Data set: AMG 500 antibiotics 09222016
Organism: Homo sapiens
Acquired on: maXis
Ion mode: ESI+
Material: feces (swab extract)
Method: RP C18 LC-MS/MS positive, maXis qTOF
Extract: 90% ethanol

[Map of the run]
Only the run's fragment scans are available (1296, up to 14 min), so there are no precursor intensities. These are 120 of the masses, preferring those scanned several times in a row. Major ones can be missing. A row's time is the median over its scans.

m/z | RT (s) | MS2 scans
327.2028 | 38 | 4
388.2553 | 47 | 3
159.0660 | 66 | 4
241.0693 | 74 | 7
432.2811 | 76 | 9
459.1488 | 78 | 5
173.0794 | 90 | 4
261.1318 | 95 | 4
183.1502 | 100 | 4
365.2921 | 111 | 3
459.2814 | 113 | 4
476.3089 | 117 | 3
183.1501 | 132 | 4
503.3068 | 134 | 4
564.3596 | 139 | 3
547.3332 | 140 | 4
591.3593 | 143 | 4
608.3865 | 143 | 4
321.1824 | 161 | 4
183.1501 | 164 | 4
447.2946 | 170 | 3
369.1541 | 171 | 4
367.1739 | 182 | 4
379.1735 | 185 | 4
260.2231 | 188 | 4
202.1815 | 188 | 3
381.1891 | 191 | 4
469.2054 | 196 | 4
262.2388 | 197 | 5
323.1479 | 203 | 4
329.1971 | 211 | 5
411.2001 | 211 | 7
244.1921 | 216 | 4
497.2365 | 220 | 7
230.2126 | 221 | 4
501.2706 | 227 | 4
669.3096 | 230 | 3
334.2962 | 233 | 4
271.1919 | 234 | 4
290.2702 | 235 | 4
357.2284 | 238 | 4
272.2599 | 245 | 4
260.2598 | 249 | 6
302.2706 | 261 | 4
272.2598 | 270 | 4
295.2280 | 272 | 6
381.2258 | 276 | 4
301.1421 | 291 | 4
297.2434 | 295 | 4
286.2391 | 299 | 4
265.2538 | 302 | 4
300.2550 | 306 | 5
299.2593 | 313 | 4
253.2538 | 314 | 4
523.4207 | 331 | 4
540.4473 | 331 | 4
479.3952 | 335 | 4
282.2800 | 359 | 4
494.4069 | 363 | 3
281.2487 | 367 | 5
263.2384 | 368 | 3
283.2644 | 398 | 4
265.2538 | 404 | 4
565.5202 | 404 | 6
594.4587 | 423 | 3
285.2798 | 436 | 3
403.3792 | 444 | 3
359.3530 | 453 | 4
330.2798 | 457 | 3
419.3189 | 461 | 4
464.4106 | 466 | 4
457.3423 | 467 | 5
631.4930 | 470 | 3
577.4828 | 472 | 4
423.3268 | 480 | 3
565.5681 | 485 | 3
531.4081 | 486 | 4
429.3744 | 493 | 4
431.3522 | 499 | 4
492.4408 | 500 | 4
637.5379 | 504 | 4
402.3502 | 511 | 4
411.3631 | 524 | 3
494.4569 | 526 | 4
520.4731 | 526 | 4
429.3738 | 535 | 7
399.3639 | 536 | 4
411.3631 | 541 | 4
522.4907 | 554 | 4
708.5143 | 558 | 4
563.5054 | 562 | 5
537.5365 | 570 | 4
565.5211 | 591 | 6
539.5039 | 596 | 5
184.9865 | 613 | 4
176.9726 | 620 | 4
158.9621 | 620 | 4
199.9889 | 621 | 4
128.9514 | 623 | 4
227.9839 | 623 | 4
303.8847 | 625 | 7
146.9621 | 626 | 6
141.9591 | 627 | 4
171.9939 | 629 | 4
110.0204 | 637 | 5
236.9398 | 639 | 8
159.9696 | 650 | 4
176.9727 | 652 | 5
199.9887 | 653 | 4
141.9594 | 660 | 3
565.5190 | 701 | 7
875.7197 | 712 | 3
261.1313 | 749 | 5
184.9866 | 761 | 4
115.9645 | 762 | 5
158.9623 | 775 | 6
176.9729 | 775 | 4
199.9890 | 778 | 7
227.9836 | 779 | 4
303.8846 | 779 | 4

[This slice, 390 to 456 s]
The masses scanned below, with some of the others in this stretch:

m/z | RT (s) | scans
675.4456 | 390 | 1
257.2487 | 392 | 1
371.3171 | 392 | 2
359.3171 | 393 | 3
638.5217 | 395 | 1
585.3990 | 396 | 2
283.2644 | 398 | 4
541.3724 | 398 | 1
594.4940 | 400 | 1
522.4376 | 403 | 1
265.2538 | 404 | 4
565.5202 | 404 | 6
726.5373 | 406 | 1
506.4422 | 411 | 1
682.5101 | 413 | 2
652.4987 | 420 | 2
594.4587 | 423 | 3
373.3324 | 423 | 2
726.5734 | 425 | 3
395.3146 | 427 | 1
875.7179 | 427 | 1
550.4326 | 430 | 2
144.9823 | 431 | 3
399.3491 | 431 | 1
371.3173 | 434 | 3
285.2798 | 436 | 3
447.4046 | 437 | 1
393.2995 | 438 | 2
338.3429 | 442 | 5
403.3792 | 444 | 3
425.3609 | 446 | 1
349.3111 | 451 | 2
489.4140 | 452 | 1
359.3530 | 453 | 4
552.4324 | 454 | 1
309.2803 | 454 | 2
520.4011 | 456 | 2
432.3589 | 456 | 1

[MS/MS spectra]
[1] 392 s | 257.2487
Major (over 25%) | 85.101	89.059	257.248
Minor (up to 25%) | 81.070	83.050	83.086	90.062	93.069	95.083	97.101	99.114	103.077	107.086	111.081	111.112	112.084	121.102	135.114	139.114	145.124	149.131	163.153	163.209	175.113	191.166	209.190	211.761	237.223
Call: The ion is C16H33O2+. Estimated probability 0.99.
Peak formulas, by exact mass:
- m/z 257.248 precursor
- m/z 209.190 C14H25O+
- m/z 121.102 C9H13+
- m/z 111.081 C7H11O+
- m/z 107.086 C8H11+
- m/z 97.101 C7H13+
- m/z 93.069 C7H9+
- m/z 85.101 C6H13+
- m/z 83.086 C6H11+
- m/z 83.050 C5H7O+
- m/z 81.070 C6H9+

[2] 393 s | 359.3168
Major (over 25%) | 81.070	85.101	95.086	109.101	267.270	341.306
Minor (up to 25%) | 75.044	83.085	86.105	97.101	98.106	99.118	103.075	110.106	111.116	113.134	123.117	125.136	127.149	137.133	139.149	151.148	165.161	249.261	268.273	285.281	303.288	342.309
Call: [M+H]+ of C21H42O4. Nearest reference: MG 18:0; the fit is partial.
Peak formulas, by exact mass:
- m/z 341.306 C21H41O3+ loss of H2O
- m/z 285.281 C18H37O2+ loss of C3H6O2
- m/z 267.270 C18H35O+ loss of C3H8O3
- m/z 151.148 C11H19+
- m/z 137.133 C10H17+
- m/z 123.117 C9H15+
- m/z 111.116 C8H15+
- m/z 109.101 C8H13+
- m/z 103.075 C5H11O2+
- m/z 99.118 C7H15+
- m/z 97.101 C7H13+
- m/z 95.086 C7H11+
- m/z 85.101 C6H13+
- m/z 83.085 C6H11+
- m/z 81.070 C6H9+
- m/z 75.044 C3H7O2+

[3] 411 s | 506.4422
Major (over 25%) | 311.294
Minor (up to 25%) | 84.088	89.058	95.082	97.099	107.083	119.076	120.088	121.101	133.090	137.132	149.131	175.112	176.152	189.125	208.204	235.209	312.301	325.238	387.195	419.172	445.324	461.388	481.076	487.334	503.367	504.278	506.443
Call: Best ion formula, uncertain: C28H60NO6+. Some main peaks are unassigned, so the spectrum may be mixed.

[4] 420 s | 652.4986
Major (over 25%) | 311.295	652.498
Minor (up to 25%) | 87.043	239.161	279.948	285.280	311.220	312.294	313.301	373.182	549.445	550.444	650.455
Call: [M+NH4]+ of C34H66O10; a weak lead is CCCCCCCCC=CCCCCCCCC(=O)OCCOCCOCCOCCOCCOCCOCCOCCO or something close to it. This scan alone may not settle the call. Estimated probability 0.52.
Peak formulas, by exact mass:
- m/z 652.498 precursor
- m/z 311.295 C20H39O2+

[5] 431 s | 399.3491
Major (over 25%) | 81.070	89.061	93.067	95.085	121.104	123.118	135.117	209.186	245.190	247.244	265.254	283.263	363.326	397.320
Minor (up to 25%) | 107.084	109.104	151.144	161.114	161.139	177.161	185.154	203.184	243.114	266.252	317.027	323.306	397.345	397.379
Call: Best ion formula, uncertain: C24H47O4+. This scan alone may not settle the call. Some main peaks are unassigned, so the spectrum may be mixed.

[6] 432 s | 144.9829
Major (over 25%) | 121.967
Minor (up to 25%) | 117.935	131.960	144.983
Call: Best ion formula, uncertain: C5H2N2NaS+. Some main peaks are unassigned, so the spectrum may be mixed.

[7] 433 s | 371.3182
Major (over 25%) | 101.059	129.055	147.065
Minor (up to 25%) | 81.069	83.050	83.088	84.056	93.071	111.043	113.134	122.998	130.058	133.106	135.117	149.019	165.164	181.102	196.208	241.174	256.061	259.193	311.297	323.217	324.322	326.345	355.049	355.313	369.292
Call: [M+H]+ of C22H42O4; best candidate, uncertain: Di(2-ethylhexyl) adipate, CCCCC(CC)COC(=O)CCCCC(=O)OCC(CC)CCCC. Estimated probability 0.67.
Candidates for C22H42O4 [M+H]+, with the chance of each:
- Di(2-ethylhexyl) adipate, CCCCC(CC)COC(=O)CCCCC(=O)OCC(CC)CCCC, p=0.67
- bis(2,2,4-trimethylpentyl) hexanedioate, CC(C)CC(C)(C)COC(=O)CCCCC(=O)OCC(C)(C)CC(C)C, p=0.05
- Dioctyl adipate, CCCCCCCCOC(=O)CCCCC(=O)OCCCCCCCC, p=0.04
- something else, p=0.24
Peak formulas, by exact mass:
- m/z 311.297 C20H39O2+ loss of C2H4O2
- m/z 165.164 C12H21+
- m/z 147.065 C6H11O4+
- m/z 135.117 C10H15+
- m/z 129.055 C6H9O3+
- m/z 111.043 C6H7O2+
- m/z 101.059 C5H9O2+
- m/z 83.050 C5H7O+
- m/z 81.069 C6H9+

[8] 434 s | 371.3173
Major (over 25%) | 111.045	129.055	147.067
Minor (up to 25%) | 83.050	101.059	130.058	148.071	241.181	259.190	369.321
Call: [M+H]+ of C22H42O4, probably Di(2-ethylhexyl) adipate, CCCCC(CC)COC(=O)CCCCC(=O)OCC(CC)CCCC. Estimated probability 0.84.
Candidates for C22H42O4 [M+H]+, with the chance of each:
- Di(2-ethylhexyl) adipate, CCCCC(CC)COC(=O)CCCCC(=O)OCC(CC)CCCC, p=0.84
- something else, p=0.16
Peak formulas, by exact mass:
- m/z 129.055 C6H9O3+
- m/z 111.045 C6H7O2+
- m/z 101.059 C5H9O2+
- m/z 83.050 C5H7O+

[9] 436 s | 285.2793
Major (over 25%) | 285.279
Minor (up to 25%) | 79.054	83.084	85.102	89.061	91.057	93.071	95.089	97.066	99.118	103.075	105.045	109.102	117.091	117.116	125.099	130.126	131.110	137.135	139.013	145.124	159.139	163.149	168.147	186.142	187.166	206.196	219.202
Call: The ion is C18H37O2+.

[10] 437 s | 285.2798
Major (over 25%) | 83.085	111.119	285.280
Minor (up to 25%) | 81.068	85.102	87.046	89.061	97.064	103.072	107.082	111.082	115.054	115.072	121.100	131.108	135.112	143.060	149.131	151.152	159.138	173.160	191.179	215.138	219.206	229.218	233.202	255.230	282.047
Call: [M+H]+ of C18H36O2; probably Methyl heptadecanoate, CCCCCCCCCCCCCCCCC(=O)OC or a near isomer.

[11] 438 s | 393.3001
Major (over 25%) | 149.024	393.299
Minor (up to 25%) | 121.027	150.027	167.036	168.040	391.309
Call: Appears at about the same time as scan 8, and together they fit one molecule, C22H42O4, as [M+H]+ there and [M+Na]+ here. That would make the ion C22H42NaO4+.

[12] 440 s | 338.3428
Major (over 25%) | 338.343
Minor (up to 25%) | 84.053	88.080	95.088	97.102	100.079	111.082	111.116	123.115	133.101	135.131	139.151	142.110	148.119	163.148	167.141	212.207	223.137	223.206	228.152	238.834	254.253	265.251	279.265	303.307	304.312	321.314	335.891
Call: Best ion formula, uncertain: C22H44NO+.

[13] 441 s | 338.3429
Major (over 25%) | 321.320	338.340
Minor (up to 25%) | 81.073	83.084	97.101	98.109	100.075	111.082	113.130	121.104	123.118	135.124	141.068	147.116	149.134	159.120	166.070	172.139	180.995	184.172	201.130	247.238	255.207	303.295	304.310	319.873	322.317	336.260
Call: The ion is C22H44NO+. This scan alone may not settle the call. Some main peaks are unassigned, so the spectrum may be mixed.

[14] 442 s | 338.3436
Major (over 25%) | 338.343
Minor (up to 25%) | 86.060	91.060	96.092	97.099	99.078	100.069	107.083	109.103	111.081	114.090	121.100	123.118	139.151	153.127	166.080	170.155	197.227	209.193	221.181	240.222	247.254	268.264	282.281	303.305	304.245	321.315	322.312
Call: The ion is C22H44NO+. This scan alone may not settle the call.

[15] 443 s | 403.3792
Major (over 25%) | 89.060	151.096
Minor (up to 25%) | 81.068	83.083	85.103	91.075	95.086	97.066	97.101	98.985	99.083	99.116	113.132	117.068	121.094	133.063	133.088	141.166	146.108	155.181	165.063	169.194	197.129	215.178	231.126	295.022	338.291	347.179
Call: Ion C24H51O4+, likely [M+H]+ of C24H50O4; structure open. This scan alone may not settle the call. Estimated probability 0.85.
Candidates for C24H50O4 [M+H]+, with the chance of each:
- 2-[2-(2-octadecoxyethoxy)ethoxy]ethanol, CCCCCCCCCCCCCCCCCCOCCOCCOCCO, p=0.35
- something else, p=0.65
Peak formulas, by exact mass:
- m/z 151.096 C6H15O4+
- m/z 113.132 C8H17+
- m/z 99.116 C7H15+
- m/z 97.101 C7H13+
- m/z 95.086 C7H11+

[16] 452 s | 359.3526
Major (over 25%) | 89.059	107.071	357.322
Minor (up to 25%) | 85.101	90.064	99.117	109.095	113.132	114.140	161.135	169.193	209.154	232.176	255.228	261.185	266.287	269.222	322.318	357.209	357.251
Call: Ion C22H47O3+, likely [M+H]+ of C22H46O3; structure open. This scan alone may not settle the call. Estimated probability 0.89.
Candidates for C22H46O3 [M+H]+, with the chance of each:
- 2-(2-octadecoxyethoxy)ethanol, CCCCCCCCCCCCCCCCCCOCCOCCO, p=0.41
- 2-[2-(16-methylheptadecoxy)ethoxy]ethanol, CC(C)CCCCCCCCCCCCCCCOCCOCCO, p=0.03
- 2-methoxy-3-octadecoxypropan-1-ol, CCCCCCCCCCCCCCCCCCOCC(CO)OC, p=0.03
- something else, p=0.53
Peak formulas, by exact mass:
- m/z 113.132 C8H17+
- m/z 107.071 C4H11O3+
- m/z 99.117 C7H15+
- m/z 85.101 C6H13+

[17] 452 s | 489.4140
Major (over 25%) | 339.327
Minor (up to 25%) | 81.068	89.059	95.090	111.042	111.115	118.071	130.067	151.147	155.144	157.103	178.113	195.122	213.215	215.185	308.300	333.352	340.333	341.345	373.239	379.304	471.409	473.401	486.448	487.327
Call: Fragments with one fitting formula: 89.059 C4H9O2+. Candidate ion formulas, none certain: C28H57O6+, score 0.17.

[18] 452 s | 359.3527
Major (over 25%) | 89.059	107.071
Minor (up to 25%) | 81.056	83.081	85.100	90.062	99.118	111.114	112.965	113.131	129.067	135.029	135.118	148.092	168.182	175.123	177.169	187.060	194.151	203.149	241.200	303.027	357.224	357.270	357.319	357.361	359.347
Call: Ion C22H47O3+, likely [M+H]+ of C22H46O3; structure open. This scan alone may not settle the call. Estimated probability 0.89.
Candidates for C22H46O3 [M+H]+, with the chance of each:
- 2-(2-octadecoxyethoxy)ethanol, CCCCCCCCCCCCCCCCCCOCCOCCO, p=0.41
- 2-[2-(16-methylheptadecoxy)ethoxy]ethanol, CC(C)CCCCCCCCCCCCCCCOCCOCCO, p=0.03
- 2-methoxy-3-octadecoxypropan-1-ol, CCCCCCCCCCCCCCCCCCOCC(CO)OC, p=0.03
- something else, p=0.53
Peak formulas, by exact mass:
- m/z 107.071 C4H11O3+

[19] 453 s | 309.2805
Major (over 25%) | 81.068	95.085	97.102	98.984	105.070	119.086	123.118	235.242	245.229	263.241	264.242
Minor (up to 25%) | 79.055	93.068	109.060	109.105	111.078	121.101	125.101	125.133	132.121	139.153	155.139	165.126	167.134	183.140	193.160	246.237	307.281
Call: Best ion formula, uncertain: C20H37O2+. Some main peaks are unassigned, so the spectrum may be mixed.

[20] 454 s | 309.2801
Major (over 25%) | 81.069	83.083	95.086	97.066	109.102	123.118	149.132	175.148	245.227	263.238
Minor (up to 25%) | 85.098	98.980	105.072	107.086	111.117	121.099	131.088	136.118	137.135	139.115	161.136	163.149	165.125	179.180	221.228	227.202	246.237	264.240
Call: Ion C20H37O2+, likely [M+H]+ of C20H36O2; structure open. Estimated probability 0.92. Likely class: Fatty Acyls.
Peak formulas, by exact mass:
- m/z 263.238 C18H31O+ loss of C2H6O
- m/z 245.227 C18H29+
- m/z 227.202 C14H27O2+ loss of C6H10
- m/z 221.228 C16H29+ loss of C4H8O2
- m/z 179.180 C13H23+
- m/z 163.149 C12H19+
- m/z 149.132 C11H17+
- m/z 111.117 C8H15+
- m/z 109.102 C8H13+
- m/z 107.086 C8H11+
- m/z 97.066 C6H9O+
- m/z 95.086 C7H11+
- m/z 81.069 C6H9+

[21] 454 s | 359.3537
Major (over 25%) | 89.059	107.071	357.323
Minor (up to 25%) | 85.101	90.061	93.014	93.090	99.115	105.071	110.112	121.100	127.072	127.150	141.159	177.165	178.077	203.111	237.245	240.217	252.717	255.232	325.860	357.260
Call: Best ion formula, uncertain: C22H47O3+. This scan alone may not settle the call. Some main peaks are unassigned, so the spectrum may be mixed.

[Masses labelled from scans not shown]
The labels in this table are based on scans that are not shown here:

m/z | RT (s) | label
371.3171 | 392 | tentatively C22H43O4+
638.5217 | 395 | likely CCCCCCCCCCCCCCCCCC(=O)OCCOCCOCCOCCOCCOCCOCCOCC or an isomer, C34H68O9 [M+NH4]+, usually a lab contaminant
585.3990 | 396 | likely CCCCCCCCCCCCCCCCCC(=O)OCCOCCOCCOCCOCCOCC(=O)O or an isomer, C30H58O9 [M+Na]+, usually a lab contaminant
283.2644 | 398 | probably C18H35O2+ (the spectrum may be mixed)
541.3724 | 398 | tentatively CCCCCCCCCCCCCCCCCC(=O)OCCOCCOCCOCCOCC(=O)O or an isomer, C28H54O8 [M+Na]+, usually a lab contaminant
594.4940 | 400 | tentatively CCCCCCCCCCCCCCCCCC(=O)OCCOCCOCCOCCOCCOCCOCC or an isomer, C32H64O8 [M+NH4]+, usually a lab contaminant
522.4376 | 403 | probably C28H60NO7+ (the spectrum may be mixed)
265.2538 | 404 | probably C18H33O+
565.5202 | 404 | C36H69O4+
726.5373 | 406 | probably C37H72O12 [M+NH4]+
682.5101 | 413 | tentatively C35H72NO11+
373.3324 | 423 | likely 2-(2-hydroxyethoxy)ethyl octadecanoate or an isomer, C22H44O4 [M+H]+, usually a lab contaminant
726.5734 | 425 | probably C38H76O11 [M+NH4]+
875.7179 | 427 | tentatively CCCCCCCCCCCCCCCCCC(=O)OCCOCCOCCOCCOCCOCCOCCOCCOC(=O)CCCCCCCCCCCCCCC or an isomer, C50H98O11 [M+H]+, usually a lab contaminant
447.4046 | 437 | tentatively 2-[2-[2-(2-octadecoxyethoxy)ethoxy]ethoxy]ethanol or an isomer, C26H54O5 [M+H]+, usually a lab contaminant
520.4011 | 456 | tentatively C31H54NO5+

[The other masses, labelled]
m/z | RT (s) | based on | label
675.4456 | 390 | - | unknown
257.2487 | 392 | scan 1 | C16H33O2+
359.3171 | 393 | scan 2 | tentatively MG 18:0 or an isomer, C21H42O4 [M+H]+
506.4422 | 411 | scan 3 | tentatively C28H60NO6+ (the spectrum may be mixed)
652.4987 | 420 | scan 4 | tentatively CCCCCCCCC=CCCCCCCCC(=O)OCCOCCOCCOCCOCCOCCOCCOCCO or an isomer, C34H66O10 [M+NH4]+, usually a lab contaminant
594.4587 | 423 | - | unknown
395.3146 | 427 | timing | probably [M+Na]+ of the molecule that gives 373.3324 (likely 2-(2-hydroxyethoxy)ethyl octadecanoate or an isomer), usually a lab contaminant
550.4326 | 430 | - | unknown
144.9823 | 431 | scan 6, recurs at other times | tentatively C5H2N2NaS+ (the spectrum may be mixed) (perhaps background, or a peak's tail)
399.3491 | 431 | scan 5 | tentatively C24H47O4+ (the spectrum may be mixed)
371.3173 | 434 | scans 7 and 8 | likely Di(2-ethylhexyl) adipate, C22H42O4 [M+H]+, usually a lab contaminant
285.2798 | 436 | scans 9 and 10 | likely Methyl heptadecanoate or an isomer, C18H36O2 [M+H]+, often an added standard
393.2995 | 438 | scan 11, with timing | probably [M+Na]+ of the molecule that gives 371.3173 (likely Di(2-ethylhexyl) adipate), usually a lab contaminant
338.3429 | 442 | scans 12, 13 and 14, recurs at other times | tentatively C22H44NO+ (perhaps background, or a peak's tail)
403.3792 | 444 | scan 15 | probably C24H50O4 [M+H]+
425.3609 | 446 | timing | probably [M+Na]+ of the molecule that gives 403.3792 (C24H50O4)
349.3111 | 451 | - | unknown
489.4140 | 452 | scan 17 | unknown
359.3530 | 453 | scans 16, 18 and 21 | probably C22H46O3 [M+H]+
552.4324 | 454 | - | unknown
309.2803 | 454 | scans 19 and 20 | probably C20H36O2 [M+H]+
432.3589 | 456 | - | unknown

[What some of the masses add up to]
- At 423 s, 2 masses probably come from one molecule, likely 2-(2-hydroxyethoxy)ethyl octadecanoate or an isomer (C22H44O4), usually a lab contaminant: 373.3324 [M+H]+ and 395.3146 [M+Na]+.
- At 434 s, 2 masses probably come from one molecule, likely Di(2-ethylhexyl) adipate (C22H42O4), usually a lab contaminant: 371.3173 [M+H]+ and 393.2995 [M+Na]+.
- At 444 s, 2 masses probably come from one molecule, C24H50O4: 403.3792 [M+H]+ and 425.3609 [M+Na]+.